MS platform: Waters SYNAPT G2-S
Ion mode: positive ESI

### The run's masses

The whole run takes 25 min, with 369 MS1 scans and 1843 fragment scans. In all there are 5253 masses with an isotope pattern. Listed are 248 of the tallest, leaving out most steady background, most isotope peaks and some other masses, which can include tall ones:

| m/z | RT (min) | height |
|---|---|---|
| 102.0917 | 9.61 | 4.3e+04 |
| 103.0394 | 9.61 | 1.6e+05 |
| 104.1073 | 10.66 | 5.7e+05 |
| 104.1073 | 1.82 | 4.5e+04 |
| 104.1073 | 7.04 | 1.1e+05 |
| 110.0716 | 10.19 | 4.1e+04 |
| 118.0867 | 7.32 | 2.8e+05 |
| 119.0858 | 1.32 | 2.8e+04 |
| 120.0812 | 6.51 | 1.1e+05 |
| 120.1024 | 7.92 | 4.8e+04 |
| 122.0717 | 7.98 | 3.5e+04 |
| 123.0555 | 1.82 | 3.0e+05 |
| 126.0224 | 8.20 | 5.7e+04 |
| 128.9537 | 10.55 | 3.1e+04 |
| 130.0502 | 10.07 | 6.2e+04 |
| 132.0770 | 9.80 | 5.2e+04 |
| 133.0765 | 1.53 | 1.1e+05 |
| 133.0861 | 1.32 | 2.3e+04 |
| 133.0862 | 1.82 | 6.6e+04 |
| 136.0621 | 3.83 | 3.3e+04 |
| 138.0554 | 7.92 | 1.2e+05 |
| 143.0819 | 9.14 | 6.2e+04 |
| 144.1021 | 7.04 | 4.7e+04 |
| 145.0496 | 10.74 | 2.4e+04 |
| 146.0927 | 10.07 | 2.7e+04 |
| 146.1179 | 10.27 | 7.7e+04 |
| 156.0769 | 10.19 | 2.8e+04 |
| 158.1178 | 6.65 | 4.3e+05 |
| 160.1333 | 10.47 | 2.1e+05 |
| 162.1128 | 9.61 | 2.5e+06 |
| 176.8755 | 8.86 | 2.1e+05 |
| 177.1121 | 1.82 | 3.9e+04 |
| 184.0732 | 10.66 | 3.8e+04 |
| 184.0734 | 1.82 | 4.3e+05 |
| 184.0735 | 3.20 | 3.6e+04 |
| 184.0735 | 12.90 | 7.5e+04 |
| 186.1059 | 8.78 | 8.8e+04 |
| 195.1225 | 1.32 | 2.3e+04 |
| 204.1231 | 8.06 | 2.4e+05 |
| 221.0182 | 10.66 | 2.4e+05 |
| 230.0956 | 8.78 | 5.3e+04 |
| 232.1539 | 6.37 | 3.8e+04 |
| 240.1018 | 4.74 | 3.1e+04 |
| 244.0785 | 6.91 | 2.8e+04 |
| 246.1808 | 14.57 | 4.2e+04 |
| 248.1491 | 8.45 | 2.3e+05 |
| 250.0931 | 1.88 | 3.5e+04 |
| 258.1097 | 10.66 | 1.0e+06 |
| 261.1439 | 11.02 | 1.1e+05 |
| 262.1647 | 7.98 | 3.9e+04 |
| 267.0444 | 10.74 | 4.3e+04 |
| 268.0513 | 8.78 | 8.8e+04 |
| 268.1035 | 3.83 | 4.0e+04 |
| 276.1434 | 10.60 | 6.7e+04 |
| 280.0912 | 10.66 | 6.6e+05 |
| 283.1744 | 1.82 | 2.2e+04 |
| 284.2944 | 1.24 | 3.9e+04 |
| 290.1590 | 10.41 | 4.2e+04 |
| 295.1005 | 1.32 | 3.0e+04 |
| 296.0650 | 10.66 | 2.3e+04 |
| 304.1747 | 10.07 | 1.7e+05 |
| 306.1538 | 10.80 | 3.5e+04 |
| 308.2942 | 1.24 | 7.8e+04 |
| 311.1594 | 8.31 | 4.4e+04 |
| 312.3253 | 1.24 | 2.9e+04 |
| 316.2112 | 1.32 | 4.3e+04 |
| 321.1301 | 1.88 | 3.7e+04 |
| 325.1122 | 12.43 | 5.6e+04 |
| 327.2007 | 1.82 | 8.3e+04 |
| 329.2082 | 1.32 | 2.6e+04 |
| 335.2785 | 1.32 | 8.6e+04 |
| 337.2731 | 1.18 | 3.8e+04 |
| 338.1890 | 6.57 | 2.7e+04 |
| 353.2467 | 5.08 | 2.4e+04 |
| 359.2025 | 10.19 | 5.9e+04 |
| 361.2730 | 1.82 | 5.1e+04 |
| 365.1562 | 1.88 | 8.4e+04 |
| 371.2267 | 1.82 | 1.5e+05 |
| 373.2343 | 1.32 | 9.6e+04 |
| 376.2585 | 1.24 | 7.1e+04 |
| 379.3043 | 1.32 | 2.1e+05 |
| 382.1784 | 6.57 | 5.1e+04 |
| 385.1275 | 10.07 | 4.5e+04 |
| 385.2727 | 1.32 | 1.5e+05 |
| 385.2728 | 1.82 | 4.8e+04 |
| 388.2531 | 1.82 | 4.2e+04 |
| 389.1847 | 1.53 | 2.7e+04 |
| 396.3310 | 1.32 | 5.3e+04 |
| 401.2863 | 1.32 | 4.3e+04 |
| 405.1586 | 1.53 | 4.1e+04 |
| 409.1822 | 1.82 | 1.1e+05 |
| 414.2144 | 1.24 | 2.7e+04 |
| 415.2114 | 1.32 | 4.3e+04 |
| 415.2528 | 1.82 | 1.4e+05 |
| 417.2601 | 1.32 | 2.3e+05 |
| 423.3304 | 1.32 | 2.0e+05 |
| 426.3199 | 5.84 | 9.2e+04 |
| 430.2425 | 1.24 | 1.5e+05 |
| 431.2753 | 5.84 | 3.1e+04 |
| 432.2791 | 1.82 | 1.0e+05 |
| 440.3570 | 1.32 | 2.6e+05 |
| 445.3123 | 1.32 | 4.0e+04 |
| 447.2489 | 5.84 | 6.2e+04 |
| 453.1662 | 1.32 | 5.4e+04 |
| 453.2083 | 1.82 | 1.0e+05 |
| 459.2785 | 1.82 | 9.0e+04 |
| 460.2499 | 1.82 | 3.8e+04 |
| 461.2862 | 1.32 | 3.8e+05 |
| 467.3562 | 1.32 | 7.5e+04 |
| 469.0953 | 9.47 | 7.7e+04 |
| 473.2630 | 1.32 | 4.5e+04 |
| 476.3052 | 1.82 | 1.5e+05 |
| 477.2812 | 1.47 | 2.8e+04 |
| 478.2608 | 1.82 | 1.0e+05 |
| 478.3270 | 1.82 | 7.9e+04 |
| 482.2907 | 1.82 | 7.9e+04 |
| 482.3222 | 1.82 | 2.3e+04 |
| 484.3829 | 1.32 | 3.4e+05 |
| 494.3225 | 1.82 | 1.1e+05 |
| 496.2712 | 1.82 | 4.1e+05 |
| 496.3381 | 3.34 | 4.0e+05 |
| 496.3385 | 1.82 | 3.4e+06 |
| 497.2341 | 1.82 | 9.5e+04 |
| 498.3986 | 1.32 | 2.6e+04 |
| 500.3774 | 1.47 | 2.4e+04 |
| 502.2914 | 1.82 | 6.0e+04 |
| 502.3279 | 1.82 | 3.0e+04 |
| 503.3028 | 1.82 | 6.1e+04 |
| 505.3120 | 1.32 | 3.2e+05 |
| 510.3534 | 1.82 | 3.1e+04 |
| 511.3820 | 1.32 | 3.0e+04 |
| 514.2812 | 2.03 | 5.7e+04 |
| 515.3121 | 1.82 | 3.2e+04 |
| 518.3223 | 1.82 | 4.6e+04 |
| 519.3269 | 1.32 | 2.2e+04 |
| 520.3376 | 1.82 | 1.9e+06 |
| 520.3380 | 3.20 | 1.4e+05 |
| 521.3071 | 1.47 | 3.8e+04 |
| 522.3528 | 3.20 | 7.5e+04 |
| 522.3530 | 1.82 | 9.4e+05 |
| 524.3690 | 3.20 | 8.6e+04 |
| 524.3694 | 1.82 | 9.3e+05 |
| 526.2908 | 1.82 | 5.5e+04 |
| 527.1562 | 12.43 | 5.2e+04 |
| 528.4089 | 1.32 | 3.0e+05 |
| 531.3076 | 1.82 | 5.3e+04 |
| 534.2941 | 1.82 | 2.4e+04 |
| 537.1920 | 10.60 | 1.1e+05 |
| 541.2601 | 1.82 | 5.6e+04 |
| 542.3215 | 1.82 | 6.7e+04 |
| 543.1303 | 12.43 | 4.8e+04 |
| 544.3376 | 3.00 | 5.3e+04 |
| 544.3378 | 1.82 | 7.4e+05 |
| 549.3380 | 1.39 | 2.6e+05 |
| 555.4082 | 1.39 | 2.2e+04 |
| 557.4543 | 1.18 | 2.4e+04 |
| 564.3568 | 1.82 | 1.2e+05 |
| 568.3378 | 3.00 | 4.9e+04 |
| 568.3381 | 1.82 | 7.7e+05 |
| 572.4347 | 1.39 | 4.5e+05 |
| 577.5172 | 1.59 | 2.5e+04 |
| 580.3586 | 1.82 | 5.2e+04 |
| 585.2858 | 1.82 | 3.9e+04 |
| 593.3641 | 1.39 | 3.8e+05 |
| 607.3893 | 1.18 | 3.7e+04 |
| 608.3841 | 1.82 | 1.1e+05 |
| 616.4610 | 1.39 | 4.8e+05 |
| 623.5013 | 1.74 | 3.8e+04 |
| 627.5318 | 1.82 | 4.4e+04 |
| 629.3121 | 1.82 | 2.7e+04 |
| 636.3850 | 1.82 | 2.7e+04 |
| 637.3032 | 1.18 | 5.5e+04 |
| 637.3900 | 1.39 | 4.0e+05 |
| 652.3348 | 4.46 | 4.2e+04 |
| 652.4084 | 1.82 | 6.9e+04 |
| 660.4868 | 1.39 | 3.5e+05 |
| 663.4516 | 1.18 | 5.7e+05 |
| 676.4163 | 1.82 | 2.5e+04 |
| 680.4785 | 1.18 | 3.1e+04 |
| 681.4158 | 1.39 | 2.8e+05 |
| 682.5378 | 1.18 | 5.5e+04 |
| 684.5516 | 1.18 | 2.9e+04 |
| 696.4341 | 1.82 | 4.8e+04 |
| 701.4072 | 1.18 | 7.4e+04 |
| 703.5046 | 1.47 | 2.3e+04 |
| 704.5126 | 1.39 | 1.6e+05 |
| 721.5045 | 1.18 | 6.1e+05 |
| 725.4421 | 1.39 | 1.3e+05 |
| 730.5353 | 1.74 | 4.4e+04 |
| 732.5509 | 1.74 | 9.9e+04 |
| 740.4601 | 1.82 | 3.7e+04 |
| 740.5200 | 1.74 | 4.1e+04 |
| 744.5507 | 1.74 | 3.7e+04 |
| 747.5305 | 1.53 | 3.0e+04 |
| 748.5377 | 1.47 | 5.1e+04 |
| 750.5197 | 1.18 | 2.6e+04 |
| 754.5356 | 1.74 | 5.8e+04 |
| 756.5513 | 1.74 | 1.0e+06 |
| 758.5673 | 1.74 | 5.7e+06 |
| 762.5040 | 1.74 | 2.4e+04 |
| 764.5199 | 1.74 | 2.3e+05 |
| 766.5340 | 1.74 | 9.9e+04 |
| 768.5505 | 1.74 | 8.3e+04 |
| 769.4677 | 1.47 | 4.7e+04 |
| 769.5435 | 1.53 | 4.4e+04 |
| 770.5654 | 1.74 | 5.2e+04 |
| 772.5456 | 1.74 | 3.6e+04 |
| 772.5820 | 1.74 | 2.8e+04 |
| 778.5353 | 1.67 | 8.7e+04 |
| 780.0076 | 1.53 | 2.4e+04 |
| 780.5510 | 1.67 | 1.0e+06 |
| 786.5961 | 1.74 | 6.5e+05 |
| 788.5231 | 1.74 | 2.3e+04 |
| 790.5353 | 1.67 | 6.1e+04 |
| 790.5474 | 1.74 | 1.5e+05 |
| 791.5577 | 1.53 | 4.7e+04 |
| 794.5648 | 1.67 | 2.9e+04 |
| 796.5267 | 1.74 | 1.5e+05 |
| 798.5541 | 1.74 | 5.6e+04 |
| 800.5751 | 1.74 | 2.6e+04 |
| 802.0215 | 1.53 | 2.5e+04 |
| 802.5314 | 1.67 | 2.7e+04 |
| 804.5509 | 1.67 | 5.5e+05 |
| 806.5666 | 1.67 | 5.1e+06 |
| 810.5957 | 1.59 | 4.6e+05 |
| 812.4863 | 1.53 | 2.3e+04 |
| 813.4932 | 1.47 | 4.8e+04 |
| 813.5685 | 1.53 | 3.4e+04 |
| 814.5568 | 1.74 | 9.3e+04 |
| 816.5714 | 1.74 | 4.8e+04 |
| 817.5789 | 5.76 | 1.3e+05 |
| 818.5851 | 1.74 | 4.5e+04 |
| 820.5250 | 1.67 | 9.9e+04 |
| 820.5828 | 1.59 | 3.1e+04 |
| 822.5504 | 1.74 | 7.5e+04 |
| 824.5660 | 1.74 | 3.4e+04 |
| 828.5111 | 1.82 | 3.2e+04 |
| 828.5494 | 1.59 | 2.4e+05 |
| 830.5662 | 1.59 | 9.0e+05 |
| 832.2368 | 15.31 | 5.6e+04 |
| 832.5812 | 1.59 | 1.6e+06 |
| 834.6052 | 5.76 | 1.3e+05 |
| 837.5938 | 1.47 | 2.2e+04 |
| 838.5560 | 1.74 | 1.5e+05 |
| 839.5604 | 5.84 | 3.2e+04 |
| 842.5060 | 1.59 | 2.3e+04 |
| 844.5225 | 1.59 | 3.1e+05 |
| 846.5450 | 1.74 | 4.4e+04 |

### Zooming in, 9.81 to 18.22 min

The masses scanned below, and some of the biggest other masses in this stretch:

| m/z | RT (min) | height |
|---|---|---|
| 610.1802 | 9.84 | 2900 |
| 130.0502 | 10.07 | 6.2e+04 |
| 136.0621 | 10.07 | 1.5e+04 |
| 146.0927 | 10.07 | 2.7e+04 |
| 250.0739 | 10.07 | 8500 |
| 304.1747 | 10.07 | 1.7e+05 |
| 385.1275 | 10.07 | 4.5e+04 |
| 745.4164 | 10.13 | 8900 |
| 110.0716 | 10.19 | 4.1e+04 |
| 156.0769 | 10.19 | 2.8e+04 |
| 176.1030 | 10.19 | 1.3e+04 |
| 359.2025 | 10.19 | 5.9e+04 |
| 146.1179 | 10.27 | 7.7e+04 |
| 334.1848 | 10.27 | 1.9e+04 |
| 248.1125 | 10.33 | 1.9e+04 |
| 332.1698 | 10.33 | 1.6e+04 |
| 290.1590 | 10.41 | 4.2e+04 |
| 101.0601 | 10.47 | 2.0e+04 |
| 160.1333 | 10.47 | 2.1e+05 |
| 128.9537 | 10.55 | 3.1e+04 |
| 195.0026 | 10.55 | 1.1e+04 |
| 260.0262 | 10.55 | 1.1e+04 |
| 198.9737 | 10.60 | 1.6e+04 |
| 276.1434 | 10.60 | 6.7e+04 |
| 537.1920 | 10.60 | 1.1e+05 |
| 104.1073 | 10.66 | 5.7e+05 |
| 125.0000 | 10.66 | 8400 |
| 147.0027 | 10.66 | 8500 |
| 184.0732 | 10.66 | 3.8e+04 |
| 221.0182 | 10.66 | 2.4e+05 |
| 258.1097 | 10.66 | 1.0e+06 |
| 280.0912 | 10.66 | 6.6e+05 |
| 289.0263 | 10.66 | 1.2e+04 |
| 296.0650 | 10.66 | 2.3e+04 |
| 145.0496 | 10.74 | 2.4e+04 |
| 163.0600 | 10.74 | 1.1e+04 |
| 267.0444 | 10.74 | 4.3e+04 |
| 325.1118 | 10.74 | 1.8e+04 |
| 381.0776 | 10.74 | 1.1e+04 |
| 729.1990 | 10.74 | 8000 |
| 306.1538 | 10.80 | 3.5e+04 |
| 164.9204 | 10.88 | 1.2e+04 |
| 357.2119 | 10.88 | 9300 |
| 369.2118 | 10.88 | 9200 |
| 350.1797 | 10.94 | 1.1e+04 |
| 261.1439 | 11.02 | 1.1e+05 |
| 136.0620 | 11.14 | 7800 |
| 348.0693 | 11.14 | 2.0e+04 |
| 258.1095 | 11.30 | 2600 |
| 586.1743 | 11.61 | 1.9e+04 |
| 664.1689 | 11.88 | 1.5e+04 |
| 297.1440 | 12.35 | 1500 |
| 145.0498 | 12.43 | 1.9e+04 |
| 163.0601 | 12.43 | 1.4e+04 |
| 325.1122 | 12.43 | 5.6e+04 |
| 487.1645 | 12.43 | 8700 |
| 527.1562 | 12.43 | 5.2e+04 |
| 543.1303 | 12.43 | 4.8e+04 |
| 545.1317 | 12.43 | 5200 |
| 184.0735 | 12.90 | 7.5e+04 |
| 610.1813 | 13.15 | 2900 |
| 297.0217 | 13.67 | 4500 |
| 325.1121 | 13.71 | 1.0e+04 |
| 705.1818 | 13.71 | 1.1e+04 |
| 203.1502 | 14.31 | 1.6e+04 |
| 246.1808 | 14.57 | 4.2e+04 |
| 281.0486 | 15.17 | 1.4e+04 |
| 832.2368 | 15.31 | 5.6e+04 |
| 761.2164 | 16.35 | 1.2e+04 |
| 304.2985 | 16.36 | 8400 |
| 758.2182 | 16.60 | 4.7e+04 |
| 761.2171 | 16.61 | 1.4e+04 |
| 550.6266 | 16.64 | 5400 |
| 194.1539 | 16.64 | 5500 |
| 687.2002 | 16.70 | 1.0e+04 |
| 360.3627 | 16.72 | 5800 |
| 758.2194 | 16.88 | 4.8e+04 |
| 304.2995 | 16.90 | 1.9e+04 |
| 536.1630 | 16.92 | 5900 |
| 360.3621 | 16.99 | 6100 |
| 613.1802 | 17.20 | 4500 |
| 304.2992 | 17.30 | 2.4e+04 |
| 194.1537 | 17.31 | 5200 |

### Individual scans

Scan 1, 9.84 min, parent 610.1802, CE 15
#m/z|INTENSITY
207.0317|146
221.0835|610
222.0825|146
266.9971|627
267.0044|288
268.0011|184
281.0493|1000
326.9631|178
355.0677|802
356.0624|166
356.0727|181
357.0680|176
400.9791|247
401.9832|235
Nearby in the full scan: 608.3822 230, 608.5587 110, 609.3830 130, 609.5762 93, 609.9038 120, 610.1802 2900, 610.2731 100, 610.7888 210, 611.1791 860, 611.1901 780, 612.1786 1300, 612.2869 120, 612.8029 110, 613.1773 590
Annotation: Formula: undetermined. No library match.

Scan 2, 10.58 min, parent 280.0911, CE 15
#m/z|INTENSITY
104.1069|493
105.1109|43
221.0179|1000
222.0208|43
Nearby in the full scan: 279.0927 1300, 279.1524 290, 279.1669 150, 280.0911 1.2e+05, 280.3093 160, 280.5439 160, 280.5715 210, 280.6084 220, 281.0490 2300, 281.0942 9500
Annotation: C8H20NO6P, seen as [M+Na]+; assigned to Glycero-3-phosphocholine, C[N+](C)(C)CCOP(=O)([O-])OCC(O)CO. Likely class: Glycerophospholipids.
Peak assignments:
104.1069 C5H14NO+ choline
221.0179 C5H11NaO6P+ from *CCOP(=O)([O-])OCC(O)CO
Candidates for C8H20NO6P [M+Na]+, with the chance of each:
Glycero-3-phosphocholine, C[N+](C)(C)CCOP(=O)([O-])OCC(O)CO (0.96)
not listed (0.04)

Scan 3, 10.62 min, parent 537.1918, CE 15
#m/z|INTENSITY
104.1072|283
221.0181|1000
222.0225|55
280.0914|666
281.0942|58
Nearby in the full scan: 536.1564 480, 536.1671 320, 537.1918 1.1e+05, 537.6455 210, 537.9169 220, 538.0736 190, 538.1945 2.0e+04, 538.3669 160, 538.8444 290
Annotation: Appears at about the same time as scan 2, and together they fit one molecule, C8H20NO6P, as [M+Na]+ there and [2M+Na]+ here. The ion is then C16H40N2NaO12P2+.
Peak assignments:
104.1072 C5H14NO+
280.0914 C8H20NNaO6P+

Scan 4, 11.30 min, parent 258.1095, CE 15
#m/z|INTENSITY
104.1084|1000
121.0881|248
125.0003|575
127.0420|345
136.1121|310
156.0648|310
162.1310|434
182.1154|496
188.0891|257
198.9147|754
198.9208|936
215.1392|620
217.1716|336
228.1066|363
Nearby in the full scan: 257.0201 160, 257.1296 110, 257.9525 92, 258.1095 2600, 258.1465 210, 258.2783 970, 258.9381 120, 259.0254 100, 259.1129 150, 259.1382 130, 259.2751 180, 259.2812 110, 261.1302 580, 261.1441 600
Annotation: Ion formula probably C8H21NO6P+. This scan alone may not settle the call. Much of the strong signal is not assigned to this ion.

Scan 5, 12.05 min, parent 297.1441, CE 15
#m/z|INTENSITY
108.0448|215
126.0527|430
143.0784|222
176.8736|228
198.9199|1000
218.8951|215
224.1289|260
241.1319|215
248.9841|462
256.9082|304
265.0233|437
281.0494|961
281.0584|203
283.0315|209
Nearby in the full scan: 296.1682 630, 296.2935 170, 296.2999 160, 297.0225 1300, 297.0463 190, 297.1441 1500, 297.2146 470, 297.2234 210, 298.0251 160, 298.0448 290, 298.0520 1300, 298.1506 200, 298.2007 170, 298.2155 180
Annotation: By mass alone: 108.0448 C6H6NO+. Formula: undetermined. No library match. The spectrum may be mixed.

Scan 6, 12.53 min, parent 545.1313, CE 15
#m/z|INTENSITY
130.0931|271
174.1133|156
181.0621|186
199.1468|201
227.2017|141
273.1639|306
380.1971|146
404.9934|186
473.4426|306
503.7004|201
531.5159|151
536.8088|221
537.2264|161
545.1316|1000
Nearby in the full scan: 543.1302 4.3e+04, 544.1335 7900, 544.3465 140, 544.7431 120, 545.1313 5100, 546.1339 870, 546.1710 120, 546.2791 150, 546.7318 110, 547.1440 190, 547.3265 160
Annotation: Formula: undetermined. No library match.

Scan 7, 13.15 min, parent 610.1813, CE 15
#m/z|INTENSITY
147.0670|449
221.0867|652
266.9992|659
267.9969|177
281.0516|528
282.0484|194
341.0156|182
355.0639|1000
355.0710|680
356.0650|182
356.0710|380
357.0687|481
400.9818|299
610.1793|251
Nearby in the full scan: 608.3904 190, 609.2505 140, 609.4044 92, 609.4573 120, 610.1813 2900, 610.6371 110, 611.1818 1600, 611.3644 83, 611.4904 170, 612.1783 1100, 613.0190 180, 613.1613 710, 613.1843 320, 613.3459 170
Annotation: By mass alone: 147.0670 C7H7N4+. Formula: undetermined. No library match.

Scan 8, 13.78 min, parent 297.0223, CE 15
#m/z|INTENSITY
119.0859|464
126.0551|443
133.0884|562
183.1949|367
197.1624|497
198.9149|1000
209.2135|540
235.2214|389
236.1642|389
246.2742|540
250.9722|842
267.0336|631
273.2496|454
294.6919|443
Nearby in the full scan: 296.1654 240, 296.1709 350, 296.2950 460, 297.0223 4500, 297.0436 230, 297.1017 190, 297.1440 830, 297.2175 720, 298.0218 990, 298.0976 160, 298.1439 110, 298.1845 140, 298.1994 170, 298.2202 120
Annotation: Formula: undetermined. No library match.

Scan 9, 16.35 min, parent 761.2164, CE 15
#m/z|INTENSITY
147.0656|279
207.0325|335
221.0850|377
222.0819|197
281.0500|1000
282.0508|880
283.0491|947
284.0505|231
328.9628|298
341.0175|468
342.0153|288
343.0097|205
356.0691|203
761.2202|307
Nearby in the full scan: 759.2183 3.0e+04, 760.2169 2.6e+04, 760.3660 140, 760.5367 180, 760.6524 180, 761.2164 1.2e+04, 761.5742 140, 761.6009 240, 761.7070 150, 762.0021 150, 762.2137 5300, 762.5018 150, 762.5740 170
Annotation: By mass alone: 147.0656 C6H11O4+. Formula: undetermined. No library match.

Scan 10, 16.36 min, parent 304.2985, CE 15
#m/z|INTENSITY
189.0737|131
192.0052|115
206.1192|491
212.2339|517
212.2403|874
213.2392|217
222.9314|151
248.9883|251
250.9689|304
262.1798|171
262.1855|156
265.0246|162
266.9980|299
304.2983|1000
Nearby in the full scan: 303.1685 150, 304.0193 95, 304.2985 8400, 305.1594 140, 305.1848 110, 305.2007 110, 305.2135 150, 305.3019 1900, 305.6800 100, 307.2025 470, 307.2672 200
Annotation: Ion formula probably C21H38N+. This scan alone may not settle the call. Much of the strong signal is not assigned to this ion.

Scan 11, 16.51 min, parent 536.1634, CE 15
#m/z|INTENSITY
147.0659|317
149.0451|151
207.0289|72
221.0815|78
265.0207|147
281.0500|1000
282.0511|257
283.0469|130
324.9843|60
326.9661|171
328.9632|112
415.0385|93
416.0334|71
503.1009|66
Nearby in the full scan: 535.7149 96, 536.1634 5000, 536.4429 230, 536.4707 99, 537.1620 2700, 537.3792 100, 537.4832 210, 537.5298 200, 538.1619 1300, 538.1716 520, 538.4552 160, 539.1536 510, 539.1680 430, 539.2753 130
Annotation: Reads as siloxane background ion.

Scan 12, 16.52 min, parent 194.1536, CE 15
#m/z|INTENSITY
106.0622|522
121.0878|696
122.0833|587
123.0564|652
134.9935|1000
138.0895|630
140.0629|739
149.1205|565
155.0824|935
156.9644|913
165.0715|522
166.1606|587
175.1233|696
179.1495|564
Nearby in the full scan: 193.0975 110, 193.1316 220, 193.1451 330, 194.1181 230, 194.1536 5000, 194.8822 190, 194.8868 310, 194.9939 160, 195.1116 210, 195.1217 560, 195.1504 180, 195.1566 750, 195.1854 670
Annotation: Ion formula probably C12H20NO+. This scan alone may not settle the call. Much of the strong signal is not assigned to this ion.

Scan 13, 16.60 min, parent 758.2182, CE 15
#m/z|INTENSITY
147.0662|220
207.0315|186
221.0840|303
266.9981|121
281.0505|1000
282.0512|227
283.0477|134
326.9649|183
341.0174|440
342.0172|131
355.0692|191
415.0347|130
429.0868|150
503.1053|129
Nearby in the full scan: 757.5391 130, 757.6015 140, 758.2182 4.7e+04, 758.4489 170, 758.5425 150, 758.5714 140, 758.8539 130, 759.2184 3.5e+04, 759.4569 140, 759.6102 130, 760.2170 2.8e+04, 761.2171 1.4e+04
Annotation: By mass alone: 147.0662 C7H7N4+. Formula: undetermined. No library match.

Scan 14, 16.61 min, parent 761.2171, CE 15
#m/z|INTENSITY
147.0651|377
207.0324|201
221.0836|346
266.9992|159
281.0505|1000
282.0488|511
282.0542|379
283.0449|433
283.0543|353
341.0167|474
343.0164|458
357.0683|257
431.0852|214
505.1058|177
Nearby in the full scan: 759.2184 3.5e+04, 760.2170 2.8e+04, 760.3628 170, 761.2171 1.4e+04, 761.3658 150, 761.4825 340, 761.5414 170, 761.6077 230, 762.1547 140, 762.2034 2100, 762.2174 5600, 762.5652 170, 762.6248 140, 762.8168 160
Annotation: Reads as siloxane background ion. This scan alone may not settle the call.

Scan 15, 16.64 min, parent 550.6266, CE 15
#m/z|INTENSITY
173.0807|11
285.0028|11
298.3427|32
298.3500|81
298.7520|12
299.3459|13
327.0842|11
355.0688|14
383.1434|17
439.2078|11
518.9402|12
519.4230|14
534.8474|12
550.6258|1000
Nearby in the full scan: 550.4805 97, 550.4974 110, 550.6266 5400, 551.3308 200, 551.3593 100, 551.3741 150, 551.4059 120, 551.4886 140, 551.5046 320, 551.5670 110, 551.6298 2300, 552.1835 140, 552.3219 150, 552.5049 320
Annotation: Ion formula probably C38H80N+.

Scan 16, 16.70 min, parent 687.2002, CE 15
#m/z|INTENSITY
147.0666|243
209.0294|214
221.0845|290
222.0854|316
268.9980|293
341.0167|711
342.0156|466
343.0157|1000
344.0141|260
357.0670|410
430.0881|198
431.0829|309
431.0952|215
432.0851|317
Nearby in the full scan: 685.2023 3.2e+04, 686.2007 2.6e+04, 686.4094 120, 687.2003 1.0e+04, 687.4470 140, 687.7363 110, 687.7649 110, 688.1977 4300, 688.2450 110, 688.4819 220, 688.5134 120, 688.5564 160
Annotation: By mass alone: 147.0666 C7H7N4+. Tentative formulas, best first: C25H32FN8O14+, score 0.12. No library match.

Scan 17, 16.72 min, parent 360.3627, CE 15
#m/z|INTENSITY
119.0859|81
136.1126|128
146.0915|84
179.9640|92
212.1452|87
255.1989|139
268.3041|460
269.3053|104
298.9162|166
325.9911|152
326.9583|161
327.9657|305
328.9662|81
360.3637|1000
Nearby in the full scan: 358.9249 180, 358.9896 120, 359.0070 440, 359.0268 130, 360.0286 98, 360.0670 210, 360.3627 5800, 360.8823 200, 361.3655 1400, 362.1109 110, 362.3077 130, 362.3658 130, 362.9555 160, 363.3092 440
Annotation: Composition C25H46N+; not identified further. This scan alone may not settle the call.

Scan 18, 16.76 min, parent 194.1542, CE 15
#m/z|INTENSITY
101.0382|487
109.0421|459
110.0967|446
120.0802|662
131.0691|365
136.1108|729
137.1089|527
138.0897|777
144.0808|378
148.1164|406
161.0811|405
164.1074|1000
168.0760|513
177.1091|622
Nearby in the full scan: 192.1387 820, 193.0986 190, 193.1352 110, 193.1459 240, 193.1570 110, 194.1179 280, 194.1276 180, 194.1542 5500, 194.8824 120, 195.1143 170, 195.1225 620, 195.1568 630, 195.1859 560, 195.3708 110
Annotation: By mass alone: 164.1074 C10H14NO+, 110.0967 C7H12N+. Formula: undetermined. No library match.

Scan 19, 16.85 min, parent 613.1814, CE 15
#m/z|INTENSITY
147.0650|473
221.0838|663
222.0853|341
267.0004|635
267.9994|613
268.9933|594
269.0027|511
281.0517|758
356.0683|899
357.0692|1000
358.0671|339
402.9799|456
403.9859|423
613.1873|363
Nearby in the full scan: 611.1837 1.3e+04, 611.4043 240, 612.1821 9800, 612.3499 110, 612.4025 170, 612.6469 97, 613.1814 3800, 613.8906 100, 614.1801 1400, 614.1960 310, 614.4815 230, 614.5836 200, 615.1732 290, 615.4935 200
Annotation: By mass alone: 147.0650 C6H11O4+. Formula: undetermined. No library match.

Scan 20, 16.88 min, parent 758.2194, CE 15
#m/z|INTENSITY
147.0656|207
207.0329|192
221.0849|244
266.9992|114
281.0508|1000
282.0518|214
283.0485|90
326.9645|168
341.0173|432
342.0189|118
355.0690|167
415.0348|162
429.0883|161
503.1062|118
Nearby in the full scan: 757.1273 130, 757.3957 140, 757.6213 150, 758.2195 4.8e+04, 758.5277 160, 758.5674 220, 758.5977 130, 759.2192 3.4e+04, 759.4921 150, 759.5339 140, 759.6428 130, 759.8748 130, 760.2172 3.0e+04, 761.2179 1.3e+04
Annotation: By mass alone: 147.0656 C6H11O4+. Formula: undetermined. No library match.

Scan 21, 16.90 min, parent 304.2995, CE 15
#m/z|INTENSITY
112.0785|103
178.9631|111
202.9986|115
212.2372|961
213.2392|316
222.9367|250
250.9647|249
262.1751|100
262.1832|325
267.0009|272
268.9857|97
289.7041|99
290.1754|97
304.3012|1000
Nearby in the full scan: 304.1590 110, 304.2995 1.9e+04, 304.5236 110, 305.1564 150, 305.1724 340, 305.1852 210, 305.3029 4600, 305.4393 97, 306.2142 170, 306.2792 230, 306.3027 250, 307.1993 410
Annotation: Composition C21H38N+; not identified further. This scan alone may not settle the call.

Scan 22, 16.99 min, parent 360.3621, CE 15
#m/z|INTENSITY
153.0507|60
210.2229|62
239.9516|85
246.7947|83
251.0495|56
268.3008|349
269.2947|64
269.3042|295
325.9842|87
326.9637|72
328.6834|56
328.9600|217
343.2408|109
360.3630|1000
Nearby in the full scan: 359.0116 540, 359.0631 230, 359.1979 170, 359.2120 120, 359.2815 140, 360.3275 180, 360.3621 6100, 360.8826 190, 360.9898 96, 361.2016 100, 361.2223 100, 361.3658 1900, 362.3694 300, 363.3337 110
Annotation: Ion formula probably C25H46N+. This scan alone may not settle the call.

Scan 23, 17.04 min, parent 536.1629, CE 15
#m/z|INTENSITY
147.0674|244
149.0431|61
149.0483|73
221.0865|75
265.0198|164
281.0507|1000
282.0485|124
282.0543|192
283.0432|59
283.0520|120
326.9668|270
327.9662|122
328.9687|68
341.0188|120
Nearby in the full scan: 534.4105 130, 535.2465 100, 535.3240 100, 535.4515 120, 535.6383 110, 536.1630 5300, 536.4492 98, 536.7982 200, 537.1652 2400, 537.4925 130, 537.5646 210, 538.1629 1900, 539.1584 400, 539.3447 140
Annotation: Reads as siloxane background ion.

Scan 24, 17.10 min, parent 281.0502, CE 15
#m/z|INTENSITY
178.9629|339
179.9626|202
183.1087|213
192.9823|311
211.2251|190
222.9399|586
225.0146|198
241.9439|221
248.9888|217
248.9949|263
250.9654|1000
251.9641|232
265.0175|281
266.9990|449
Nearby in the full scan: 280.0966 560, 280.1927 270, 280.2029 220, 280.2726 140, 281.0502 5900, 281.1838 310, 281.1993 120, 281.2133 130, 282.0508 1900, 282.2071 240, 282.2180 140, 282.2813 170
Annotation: Formula: undetermined. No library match.

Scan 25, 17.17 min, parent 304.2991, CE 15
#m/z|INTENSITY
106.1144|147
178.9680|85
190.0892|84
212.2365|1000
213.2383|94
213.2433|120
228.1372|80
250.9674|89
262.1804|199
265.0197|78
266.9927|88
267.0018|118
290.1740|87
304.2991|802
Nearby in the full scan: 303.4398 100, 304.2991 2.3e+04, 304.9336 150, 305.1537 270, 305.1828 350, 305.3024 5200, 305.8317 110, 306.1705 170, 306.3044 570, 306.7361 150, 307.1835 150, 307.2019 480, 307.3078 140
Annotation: [M]+ of C21H38N; a weak lead is Benzododecinium, CCCCCCCCCCCC[N+](C)(C)Cc1ccccc1 or something close to it. Likely class: Benzene and substituted derivatives.
Peak assignments:
212.2365 C14H30N+ (loss of C7H8)
304.2991 C21H38N+ precursor
Candidates for C21H38N [M]+, with the chance of each:
Benzododecinium, CCCCCCCCCCCC[N+](C)(C)Cc1ccccc1 (0.38)
not listed (0.62)

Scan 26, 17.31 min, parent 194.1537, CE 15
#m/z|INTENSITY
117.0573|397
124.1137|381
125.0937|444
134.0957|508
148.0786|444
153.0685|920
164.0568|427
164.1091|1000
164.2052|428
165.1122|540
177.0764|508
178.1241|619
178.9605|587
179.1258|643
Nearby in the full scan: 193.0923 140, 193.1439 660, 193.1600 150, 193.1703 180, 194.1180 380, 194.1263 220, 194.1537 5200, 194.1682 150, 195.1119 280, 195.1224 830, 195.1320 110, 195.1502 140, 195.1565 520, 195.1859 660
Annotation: Composition C12H20NO+; not identified further. This scan alone may not settle the call. Much of the strong signal is not assigned to this ion.

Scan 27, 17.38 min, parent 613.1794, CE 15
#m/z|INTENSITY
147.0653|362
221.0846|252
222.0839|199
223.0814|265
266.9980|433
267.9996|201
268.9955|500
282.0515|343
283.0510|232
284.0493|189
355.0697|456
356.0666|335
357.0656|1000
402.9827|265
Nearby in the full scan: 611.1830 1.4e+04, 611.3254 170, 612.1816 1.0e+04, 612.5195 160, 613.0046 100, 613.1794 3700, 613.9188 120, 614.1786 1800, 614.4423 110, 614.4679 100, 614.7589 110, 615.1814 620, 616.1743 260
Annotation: By mass alone: 147.0653 C6H11O4+. Formula: undetermined. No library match.

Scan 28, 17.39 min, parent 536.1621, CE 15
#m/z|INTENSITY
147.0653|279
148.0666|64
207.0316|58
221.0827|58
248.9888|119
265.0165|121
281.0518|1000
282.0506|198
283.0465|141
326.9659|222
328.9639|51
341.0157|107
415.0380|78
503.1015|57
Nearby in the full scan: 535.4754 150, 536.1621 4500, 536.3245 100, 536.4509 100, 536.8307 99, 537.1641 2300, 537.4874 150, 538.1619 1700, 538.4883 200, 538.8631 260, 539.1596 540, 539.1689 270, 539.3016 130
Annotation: Reads as siloxane background ion.

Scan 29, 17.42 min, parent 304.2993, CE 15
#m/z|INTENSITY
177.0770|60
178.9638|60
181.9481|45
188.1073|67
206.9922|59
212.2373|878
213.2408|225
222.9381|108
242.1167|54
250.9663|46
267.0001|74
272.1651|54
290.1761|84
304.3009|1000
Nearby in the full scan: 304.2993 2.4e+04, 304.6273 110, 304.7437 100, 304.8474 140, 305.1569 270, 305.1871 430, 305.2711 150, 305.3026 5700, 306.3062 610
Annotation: [M]+ of C21H38N; a weak lead is Benzododecinium, CCCCCCCCCCCC[N+](C)(C)Cc1ccccc1 or something close to it. Likely class: Benzene and substituted derivatives. This scan alone may not settle the call.
Peak assignments:
212.2373 C14H30N+ (loss of C7H8)
304.3009 C21H38N+ precursor

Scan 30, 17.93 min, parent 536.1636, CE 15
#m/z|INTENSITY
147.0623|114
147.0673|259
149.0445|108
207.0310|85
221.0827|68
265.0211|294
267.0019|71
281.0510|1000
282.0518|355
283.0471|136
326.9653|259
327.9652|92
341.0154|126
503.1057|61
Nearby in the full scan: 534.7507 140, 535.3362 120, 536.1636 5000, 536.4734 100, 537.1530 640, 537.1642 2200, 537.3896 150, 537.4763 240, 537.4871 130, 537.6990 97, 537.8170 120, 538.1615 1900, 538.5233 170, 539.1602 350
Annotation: Reads as siloxane background ion.

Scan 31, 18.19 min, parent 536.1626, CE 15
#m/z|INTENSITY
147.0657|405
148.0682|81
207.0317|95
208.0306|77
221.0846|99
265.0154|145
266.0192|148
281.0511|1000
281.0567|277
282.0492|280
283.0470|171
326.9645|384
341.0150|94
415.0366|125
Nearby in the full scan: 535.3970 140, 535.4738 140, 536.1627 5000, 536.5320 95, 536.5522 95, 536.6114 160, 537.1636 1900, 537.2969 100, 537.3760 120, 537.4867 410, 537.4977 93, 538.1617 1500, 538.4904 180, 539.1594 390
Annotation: Reads as siloxane background ion.

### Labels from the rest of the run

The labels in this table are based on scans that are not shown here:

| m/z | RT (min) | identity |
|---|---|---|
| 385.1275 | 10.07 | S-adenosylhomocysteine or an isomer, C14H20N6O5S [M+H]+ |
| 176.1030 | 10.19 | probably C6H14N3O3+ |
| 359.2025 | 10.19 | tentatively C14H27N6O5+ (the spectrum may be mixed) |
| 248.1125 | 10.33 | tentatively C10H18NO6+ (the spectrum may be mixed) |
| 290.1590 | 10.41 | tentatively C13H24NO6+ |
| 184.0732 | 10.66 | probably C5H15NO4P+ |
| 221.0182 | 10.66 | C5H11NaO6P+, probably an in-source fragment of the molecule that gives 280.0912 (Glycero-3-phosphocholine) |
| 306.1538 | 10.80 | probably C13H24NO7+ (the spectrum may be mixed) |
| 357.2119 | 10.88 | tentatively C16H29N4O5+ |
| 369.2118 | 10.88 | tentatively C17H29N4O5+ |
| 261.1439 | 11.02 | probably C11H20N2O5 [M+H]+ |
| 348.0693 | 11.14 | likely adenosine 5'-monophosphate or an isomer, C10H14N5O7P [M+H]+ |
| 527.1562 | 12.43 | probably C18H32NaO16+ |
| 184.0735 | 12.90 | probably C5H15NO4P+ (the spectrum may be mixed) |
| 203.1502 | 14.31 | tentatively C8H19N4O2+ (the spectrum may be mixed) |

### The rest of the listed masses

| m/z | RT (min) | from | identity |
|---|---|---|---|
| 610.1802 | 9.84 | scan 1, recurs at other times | no label (perhaps background, or a peak's tail) |
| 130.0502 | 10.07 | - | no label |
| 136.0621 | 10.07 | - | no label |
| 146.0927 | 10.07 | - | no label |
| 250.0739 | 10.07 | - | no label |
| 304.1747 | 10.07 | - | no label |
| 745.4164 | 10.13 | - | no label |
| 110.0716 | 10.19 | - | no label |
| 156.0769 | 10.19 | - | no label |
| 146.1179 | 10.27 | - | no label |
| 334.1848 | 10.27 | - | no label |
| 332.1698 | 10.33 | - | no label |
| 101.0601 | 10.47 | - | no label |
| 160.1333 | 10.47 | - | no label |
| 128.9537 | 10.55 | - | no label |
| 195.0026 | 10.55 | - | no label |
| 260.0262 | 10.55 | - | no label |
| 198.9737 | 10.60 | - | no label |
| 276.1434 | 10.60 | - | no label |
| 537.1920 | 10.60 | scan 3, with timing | probably [2M+Na]+ of the molecule that gives 280.0912 (Glycero-3-phosphocholine) |
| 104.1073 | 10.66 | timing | probably an in-source fragment of the molecule that gives 280.0912 (Glycero-3-phosphocholine) |
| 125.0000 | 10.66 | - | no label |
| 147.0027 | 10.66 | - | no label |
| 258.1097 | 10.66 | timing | probably [M+H]+ of the molecule that gives 280.0912 (Glycero-3-phosphocholine) |
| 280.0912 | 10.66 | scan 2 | Glycero-3-phosphocholine, C8H20NO6P [M+Na]+ |
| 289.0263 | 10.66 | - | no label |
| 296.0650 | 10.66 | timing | probably [M+K]+ of the molecule that gives 280.0912 (Glycero-3-phosphocholine) |
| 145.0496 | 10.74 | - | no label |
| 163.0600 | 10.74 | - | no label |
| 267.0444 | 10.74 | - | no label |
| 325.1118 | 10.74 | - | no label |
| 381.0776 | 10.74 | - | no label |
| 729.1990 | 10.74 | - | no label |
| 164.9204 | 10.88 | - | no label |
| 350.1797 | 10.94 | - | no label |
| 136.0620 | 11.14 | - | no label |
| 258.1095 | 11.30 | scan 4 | tentatively C8H21NO6P+ (the spectrum may be mixed) |
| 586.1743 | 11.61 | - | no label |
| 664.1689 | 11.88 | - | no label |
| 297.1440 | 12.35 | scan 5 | no label |
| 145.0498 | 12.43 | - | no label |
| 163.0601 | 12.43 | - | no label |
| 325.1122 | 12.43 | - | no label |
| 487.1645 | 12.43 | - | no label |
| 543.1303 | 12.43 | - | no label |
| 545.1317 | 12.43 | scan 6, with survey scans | probably an isotope peak of 543.1303 |
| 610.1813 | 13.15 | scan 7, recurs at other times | no label (perhaps background, or a peak's tail) |
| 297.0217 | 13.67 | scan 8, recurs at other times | no label (perhaps background, or a peak's tail) |
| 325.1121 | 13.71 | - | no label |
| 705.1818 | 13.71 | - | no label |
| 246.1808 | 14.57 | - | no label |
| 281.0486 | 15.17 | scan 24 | no label |
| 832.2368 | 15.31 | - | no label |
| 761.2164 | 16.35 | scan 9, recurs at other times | no label (perhaps background, or a peak's tail) |
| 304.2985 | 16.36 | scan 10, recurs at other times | tentatively C21H38N+ (the spectrum may be mixed) (perhaps background, or a peak's tail) |
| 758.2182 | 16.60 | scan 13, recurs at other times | no label (perhaps background, or a peak's tail) |
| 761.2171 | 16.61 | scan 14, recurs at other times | probably a siloxane background ion (perhaps background, or a peak's tail) |
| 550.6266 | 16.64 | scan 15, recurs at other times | tentatively C38H80N+ (perhaps background, or a peak's tail) |
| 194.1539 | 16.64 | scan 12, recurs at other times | tentatively C12H20NO+ (the spectrum may be mixed) (perhaps background, or a peak's tail) |
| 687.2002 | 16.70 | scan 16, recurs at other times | no label (perhaps background, or a peak's tail) |
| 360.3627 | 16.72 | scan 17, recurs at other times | probably C25H46N+ (perhaps background, or a peak's tail) |
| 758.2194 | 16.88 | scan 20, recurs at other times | no label (perhaps background, or a peak's tail) |
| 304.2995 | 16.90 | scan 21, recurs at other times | probably C21H38N+ (perhaps background, or a peak's tail) |
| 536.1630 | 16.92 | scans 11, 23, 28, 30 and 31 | probably a siloxane background ion |
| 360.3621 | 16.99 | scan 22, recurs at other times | tentatively C25H46N+ (perhaps background, or a peak's tail) |
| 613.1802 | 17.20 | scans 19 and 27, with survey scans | probably an isotope peak of 611.1823 |
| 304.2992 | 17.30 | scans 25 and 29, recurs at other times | tentatively Benzododecinium or an isomer, C21H38N [M]+, usually a lab contaminant (perhaps background, or a peak's tail) |
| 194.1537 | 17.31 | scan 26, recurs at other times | probably C12H20NO+ (the spectrum may be mixed) (perhaps background, or a peak's tail) |

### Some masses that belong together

- At 10.66 min, 6 masses probably come from one molecule, Glycero-3-phosphocholine (C8H20NO6P): 280.0912 [M+Na]+, 258.1097 [M+H]+, 296.0650 [M+K]+, 537.1920 [2M+Na]+, 104.1073 fragment and 221.0182 fragment.